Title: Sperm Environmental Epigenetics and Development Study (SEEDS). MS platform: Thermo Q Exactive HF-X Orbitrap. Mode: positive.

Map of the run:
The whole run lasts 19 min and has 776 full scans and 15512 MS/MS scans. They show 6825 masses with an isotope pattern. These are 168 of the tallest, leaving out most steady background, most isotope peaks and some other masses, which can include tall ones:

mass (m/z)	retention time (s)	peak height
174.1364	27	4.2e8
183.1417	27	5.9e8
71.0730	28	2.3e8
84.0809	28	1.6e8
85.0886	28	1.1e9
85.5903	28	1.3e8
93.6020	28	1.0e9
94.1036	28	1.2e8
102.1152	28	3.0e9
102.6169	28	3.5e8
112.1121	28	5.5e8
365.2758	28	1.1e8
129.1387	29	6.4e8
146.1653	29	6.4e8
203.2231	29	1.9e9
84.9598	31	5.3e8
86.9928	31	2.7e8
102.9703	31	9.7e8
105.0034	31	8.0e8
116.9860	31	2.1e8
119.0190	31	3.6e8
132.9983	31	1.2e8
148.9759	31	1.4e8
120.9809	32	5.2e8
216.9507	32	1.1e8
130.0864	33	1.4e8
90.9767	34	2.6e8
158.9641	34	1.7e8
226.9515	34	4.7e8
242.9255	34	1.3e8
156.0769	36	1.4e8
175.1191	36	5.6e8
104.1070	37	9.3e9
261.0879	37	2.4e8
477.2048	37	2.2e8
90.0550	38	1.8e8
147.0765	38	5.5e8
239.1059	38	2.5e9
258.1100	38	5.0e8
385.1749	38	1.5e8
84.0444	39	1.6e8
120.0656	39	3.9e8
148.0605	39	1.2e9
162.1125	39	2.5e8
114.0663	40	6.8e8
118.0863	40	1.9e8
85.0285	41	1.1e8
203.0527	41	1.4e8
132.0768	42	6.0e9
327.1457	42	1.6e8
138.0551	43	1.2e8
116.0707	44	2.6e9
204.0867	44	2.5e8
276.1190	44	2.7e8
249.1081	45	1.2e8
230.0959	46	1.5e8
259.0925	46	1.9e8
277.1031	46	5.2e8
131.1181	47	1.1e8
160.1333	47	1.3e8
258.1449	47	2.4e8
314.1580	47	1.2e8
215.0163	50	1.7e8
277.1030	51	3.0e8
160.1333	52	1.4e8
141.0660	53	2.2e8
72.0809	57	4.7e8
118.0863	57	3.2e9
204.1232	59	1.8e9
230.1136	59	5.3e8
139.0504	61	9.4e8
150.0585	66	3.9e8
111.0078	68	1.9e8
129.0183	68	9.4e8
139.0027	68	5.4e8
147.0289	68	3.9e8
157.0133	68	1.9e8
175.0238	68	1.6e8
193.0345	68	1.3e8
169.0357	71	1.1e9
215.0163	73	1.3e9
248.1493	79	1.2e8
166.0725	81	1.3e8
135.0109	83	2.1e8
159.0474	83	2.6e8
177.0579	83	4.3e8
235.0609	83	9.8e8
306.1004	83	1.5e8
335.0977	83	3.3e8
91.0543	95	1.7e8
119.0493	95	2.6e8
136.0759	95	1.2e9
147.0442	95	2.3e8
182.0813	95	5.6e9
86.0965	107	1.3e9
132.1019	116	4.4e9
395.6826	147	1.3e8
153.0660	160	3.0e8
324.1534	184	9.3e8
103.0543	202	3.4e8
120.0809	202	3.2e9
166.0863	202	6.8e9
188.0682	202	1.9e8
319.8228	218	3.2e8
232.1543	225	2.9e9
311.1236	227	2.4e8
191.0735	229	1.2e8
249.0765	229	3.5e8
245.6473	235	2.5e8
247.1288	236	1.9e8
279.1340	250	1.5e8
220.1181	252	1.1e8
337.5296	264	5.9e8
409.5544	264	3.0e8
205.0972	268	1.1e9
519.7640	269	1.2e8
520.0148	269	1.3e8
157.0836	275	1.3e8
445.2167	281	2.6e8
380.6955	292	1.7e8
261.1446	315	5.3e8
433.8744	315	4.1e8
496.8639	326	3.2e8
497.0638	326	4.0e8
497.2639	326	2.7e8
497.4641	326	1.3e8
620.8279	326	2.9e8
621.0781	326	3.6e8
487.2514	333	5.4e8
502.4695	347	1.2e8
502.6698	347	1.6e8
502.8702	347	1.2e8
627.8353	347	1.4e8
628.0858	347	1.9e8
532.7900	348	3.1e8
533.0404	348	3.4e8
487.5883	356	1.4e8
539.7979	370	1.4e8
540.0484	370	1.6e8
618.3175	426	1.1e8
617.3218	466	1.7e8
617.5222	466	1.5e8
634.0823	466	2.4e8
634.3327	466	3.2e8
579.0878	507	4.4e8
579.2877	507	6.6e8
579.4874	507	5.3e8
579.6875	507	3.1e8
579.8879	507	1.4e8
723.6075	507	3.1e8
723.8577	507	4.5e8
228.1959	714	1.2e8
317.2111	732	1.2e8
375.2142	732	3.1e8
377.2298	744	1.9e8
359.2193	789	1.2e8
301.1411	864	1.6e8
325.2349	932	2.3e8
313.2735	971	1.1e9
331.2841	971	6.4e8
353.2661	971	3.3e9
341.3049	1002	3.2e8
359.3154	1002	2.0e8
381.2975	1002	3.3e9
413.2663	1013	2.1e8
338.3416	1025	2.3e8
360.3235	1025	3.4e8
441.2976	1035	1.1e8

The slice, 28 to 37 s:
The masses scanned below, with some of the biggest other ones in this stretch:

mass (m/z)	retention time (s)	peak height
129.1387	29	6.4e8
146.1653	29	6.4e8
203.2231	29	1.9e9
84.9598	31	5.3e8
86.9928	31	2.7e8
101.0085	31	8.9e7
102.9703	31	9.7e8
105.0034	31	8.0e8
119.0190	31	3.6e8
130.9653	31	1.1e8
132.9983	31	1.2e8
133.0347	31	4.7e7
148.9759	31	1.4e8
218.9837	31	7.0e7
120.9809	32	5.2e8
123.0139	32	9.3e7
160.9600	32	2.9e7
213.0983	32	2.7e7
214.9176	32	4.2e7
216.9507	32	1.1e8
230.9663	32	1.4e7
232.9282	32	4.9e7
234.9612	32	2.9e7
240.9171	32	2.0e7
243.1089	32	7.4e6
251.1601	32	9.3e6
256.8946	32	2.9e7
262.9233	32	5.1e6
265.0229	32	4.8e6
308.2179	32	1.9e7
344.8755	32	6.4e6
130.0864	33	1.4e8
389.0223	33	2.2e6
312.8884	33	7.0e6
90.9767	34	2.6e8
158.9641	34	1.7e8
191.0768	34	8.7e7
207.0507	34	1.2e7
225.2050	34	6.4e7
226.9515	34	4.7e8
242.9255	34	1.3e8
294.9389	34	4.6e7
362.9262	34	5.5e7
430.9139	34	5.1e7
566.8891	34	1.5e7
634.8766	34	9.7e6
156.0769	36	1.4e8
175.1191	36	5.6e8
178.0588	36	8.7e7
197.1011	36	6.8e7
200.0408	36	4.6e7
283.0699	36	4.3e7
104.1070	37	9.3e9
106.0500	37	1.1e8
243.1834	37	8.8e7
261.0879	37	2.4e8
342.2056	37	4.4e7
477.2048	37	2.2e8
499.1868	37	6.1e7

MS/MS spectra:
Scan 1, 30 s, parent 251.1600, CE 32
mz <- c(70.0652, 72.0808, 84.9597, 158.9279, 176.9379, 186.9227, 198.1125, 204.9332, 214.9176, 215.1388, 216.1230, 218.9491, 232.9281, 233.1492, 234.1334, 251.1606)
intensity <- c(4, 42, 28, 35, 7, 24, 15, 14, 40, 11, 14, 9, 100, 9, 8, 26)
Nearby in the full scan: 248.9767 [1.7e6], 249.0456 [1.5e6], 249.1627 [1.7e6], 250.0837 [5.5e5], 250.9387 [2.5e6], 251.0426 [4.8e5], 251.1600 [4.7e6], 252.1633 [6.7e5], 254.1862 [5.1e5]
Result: Ion formula C10H23N2O5+; adduct and structure open. A better scan would help confirm this. Much of the strong signal is not assigned to this ion.

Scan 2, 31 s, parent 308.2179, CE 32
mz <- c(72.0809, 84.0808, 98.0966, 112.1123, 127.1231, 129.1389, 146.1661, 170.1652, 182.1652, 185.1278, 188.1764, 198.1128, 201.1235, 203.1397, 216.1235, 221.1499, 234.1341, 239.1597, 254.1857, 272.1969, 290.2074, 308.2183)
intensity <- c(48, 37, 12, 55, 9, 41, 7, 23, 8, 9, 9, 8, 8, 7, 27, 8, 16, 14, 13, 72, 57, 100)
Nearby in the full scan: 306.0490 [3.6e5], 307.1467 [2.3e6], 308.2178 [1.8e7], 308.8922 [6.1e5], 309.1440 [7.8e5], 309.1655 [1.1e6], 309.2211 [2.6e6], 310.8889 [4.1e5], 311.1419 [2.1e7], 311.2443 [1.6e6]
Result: Likely formula C13H29N3O5 ([M+H]+, ion C13H30N3O5+). Likely class: Organooxygen compounds.
Assigned peaks:
- 72.0809 C4H10N+
- 84.0808 C5H10N+
- 98.0966 C6H12N+
- 112.1123 C7H14N+
- 127.1231 C7H15N2+
- 129.1389 C7H17N2+
- 146.1661 C7H20N3+
- 170.1652 C9H20N3+
- 182.1652 C10H20N3+
- 188.1764 C9H22N3O+
- 198.1128 C10H16NO3+
- 203.1397 C9H19N2O3+
- 216.1235 C10H18NO4+
- 221.1499 C9H21N2O4+
- 234.1341 C10H20NO5+
- 239.1597 C9H23N2O5+
- 254.1857 C13H24N3O2+
- 272.1969 C13H26N3O3+
- 290.2074 C13H28N3O4+
- 308.2183 C13H30N3O5+ (precursor)

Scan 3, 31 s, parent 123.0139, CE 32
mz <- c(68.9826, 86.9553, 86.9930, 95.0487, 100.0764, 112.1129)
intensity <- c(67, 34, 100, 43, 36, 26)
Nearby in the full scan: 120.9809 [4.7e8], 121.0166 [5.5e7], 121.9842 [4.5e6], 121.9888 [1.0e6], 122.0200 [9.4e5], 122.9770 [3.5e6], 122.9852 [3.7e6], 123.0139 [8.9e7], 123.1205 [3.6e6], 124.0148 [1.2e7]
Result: Probably not a sample metabolite as such: magnesium adduct ion, MgCH7O5+.

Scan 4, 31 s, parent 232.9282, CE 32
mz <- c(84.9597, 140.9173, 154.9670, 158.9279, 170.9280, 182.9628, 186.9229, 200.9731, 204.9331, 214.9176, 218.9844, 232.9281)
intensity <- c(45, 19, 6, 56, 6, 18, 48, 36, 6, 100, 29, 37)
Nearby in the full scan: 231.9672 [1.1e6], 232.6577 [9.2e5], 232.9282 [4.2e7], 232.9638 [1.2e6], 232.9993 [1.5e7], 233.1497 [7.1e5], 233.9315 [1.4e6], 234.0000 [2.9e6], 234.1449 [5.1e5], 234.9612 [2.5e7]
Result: Best ion formula, uncertain: C4H3NaO6PS+.
Assigned peaks:
- 158.9279 C2HNaO3PS+
- 170.9280 C3HNaO3PS+
- 186.9229 C3HNaO4PS+
- 204.9331 C3H3NaO5PS+
- 214.9176 C4HNaO5PS+
- 232.9281 C4H3NaO6PS+ (precursor)

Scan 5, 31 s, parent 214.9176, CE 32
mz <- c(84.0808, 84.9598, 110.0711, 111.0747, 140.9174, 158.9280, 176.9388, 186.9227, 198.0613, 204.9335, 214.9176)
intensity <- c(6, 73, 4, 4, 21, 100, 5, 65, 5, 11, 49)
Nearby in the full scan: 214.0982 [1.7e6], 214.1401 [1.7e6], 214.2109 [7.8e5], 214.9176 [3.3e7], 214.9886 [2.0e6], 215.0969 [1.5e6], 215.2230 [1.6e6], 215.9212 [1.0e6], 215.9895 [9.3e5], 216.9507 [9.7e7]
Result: Comes out with scan 4, whose fragments include this mass, so it may be a piece formed before the scan. Without that clue: Likely inorganic or metal-containing ion.

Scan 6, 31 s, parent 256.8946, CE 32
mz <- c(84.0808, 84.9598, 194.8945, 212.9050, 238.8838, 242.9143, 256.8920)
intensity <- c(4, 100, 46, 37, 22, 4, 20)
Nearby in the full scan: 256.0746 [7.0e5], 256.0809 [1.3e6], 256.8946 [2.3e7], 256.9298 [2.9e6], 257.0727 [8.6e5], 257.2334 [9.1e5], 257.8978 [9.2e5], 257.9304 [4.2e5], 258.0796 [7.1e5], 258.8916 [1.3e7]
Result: Likely inorganic or metal-containing ion.

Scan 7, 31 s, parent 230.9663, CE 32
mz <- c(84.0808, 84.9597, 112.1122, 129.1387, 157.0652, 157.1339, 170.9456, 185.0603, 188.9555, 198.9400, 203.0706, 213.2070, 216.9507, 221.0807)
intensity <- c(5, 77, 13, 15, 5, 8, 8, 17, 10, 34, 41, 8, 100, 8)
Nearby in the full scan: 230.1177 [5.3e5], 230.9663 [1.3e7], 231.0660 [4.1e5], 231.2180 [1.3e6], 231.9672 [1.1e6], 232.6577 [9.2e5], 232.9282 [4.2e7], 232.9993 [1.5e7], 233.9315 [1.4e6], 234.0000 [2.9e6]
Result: Likely inorganic or metal-containing ion. A better scan would help confirm this.

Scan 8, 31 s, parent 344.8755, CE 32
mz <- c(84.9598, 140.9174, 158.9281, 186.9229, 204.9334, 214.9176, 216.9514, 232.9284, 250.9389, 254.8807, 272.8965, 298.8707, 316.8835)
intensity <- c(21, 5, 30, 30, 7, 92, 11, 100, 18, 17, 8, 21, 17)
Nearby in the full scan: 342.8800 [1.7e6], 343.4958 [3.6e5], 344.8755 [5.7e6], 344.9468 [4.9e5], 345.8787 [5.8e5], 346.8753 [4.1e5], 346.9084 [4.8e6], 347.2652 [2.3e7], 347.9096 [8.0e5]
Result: Likely inorganic or metal-containing ion.

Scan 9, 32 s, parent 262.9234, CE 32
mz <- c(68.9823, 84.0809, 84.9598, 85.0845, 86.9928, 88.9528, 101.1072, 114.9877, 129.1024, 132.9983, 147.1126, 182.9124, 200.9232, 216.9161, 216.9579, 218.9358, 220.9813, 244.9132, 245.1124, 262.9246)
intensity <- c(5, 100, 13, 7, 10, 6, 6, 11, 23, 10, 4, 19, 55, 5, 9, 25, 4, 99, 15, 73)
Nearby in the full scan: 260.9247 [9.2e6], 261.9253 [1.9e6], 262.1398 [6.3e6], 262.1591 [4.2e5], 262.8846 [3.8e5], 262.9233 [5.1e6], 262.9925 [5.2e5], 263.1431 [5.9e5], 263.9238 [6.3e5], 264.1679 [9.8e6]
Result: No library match. No formula scored well. Mass differences fit H2O to 244.9132.

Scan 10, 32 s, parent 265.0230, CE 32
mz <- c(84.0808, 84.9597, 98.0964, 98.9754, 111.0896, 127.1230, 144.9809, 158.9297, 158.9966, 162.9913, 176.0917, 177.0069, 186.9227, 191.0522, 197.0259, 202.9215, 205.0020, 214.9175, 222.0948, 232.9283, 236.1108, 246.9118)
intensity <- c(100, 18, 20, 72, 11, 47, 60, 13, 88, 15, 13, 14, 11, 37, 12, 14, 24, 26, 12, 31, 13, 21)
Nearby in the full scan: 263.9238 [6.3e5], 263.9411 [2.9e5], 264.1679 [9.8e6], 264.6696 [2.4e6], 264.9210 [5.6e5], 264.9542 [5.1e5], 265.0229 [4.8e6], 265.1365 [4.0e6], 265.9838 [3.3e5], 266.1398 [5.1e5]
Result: Probably not a sample metabolite as such: calcium adduct ion, CaC7H13O8+. A better scan would help confirm this. The spectrum may be mixed.

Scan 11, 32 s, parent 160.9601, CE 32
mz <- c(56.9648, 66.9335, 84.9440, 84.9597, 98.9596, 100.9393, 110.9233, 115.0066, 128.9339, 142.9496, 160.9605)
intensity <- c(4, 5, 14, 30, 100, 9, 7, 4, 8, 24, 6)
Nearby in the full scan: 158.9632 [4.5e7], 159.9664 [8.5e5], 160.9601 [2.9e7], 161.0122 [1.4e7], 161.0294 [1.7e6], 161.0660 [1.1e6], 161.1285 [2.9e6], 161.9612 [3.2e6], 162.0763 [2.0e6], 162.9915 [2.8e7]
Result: Likely inorganic or metal-containing ion.

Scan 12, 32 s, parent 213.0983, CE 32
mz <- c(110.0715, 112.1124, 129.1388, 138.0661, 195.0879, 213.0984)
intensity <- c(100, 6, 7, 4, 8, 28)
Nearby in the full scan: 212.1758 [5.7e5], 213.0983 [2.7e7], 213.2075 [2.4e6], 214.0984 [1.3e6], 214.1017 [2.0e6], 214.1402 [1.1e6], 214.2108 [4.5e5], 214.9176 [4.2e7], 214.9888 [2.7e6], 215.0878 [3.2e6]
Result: [M+H]+ of C8H12N4O3; a weak lead is Histidylglycine, NC(Cc1c[nH]cn1)C(=O)NCC(=O)O or something close to it. Likely class: Carboxylic acids and derivatives.
Assigned peaks:
- 110.0715 C5H8N3+
- 138.0661 C6H8N3O+
- 195.0879 C8H11N4O2+
- 213.0984 C8H13N4O3+ (precursor)

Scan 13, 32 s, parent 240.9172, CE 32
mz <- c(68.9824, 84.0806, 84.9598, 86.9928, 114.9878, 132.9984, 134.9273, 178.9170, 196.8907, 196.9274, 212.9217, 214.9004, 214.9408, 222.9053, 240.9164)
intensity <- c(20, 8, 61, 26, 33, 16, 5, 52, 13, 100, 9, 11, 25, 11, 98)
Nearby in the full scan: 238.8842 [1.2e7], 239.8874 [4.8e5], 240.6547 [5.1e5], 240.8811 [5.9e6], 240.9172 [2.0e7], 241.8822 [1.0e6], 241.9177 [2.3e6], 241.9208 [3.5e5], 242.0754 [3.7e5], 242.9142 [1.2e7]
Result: Likely inorganic or metal-containing ion.

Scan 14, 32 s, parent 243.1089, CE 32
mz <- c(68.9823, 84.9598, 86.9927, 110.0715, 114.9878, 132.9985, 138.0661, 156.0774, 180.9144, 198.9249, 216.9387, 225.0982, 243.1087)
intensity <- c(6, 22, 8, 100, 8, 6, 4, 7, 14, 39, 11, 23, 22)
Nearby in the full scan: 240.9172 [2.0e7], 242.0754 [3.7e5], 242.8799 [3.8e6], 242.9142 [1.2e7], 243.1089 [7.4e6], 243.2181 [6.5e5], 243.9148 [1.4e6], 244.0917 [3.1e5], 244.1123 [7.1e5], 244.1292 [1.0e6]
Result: Ion formula C9H15N4O4+; adduct and structure open. Likely class: Carboxylic acids and derivatives. A better scan would help confirm this. The spectrum may be mixed.
Assigned peaks:
- 110.0715 C5H8N3+
- 138.0661 C6H8N3O+
- 156.0774 C6H10N3O2+
- 225.0982 C9H13N4O3+
- 243.1087 C9H15N4O4+ (precursor)

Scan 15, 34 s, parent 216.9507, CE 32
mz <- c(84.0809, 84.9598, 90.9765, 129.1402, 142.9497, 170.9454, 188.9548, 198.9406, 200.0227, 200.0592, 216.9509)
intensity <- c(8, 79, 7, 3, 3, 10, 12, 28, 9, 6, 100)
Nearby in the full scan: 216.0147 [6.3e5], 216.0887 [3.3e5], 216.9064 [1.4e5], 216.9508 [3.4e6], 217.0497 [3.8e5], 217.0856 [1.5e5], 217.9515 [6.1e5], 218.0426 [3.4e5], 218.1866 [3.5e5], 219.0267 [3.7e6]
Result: Likely inorganic or metal-containing ion.

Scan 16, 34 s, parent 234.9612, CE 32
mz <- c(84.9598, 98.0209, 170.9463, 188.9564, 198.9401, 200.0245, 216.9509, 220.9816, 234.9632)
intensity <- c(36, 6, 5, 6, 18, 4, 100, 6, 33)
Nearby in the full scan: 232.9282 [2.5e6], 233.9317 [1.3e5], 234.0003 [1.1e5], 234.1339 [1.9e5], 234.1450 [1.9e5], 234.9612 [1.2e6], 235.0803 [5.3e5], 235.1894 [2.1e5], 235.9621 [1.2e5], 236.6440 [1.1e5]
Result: Likely inorganic or metal-containing ion.

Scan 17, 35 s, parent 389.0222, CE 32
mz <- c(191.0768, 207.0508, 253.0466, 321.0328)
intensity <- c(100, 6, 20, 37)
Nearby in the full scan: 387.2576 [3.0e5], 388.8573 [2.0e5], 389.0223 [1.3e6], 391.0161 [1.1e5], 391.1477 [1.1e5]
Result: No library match. Ranked ion formulas (unconfirmed): C12H13N4O7S2+ 0.68. The first would be C12H12N4O7S2 as [M+H]+.

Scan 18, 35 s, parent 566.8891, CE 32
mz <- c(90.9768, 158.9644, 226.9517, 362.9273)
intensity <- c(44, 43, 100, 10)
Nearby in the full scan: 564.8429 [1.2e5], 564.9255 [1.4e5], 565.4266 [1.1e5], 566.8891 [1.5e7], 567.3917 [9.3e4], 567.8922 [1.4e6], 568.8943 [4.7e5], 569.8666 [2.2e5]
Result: Likely salt cluster ion.

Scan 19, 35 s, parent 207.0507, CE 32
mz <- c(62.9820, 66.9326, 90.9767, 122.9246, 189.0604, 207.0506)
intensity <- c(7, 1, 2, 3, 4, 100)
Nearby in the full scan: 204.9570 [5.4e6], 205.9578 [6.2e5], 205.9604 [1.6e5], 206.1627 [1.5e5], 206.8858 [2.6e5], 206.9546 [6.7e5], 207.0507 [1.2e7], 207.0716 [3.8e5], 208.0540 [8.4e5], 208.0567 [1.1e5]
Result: Ion formula C6H13KN2NaO2+; adduct and structure open. Another ion of the same compound would help confirm this.

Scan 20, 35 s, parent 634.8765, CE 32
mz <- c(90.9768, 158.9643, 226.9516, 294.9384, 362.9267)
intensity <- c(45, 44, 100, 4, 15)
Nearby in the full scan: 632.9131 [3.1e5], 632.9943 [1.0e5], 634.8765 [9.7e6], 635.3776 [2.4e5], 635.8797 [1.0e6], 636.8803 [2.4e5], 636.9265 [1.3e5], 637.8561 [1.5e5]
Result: Likely salt cluster ion.

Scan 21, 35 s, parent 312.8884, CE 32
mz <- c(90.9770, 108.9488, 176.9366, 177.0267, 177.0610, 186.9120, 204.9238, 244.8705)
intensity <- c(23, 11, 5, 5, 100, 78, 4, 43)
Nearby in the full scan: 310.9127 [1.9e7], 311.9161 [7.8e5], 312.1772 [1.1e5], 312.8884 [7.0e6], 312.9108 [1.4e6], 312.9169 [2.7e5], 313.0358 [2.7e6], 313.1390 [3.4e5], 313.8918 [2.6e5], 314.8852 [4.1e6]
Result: Likely inorganic or metal-containing ion.

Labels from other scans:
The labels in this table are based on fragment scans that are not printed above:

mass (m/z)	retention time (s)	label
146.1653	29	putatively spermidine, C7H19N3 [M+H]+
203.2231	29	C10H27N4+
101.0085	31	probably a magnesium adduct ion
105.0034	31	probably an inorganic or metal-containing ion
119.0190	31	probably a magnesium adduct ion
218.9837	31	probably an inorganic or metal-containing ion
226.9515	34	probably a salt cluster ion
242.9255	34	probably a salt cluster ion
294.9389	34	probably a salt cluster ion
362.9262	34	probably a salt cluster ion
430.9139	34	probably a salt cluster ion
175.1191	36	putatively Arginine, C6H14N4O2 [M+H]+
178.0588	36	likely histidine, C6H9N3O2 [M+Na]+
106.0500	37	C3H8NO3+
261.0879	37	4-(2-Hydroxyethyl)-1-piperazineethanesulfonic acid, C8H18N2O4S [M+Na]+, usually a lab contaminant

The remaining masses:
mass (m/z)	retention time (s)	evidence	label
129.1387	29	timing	probably [M+H-NH3]+ of the molecule that gives 146.1653 (putatively spermidine)
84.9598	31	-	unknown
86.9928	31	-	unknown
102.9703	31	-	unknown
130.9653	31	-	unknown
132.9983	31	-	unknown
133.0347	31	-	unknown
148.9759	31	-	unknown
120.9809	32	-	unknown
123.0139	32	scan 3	probably a magnesium adduct ion
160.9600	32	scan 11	probably an inorganic or metal-containing ion
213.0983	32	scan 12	tentatively Histidylglycine or an isomer, C8H12N4O3 [M+H]+
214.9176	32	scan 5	probably an inorganic or metal-containing ion
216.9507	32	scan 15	probably an inorganic or metal-containing ion
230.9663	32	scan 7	probably an inorganic or metal-containing ion
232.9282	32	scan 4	tentatively C4H3NaO6PS+
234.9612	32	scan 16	probably an inorganic or metal-containing ion
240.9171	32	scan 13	probably an inorganic or metal-containing ion
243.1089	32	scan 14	probably C9H15N4O4+ (the spectrum may be mixed)
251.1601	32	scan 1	probably C10H23N2O5+ (the spectrum may be mixed)
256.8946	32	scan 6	probably an inorganic or metal-containing ion
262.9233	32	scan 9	unknown
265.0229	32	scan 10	probably a calcium adduct ion
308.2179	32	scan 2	probably C13H29N3O5 [M+H]+
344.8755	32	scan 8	probably an inorganic or metal-containing ion
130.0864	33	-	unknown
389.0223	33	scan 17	unknown
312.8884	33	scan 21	probably an inorganic or metal-containing ion
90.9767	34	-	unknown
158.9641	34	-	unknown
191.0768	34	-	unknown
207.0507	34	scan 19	probably C6H13KN2NaO2+
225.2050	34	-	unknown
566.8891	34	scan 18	probably a salt cluster ion
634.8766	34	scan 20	probably a salt cluster ion
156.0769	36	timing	probably [M+H]+ of the molecule that gives 178.0588 (likely histidine)
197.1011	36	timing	probably [M+Na]+ of the molecule that gives 175.1191 (putatively Arginine)
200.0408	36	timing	probably [M+2Na-H]+ of the molecule that gives 178.0588 (likely histidine)
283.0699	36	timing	probably [M+2Na-H]+ of the molecule that gives 261.0879 (C8H18N2O4S), usually a lab contaminant
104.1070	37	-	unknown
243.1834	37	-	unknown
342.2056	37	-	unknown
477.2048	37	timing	probably [2M+H]+ of the molecule that gives 261.0879 (C8H18N2O4S), usually a lab contaminant
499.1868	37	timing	probably [2M+Na]+ of the molecule that gives 261.0879 (C8H18N2O4S), usually a lab contaminant

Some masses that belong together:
- At 29 s, 2 masses probably come from one molecule, putatively spermidine (C7H19N3): 146.1653 [M+H]+ and 129.1387 [M+H-NH3]+.
- At 36 s, 2 masses probably come from one molecule, putatively Arginine (C6H14N4O2): 175.1191 [M+H]+ and 197.1011 [M+Na]+.
- At 36 s, 3 masses probably come from one molecule, likely histidine (C6H9N3O2): 178.0588 [M+Na]+, 156.0769 [M+H]+ and 200.0408 [M+2Na-H]+.
- At 37 s, 4 masses probably come from one molecule, 4-(2-Hydroxyethyl)-1-piperazineethanesulfonic acid (C8H18N2O4S), usually a lab contaminant: 261.0879 [M+Na]+, 283.0699 [M+2Na-H]+, 477.2048 [2M+H]+ and 499.1868 [2M+Na]+.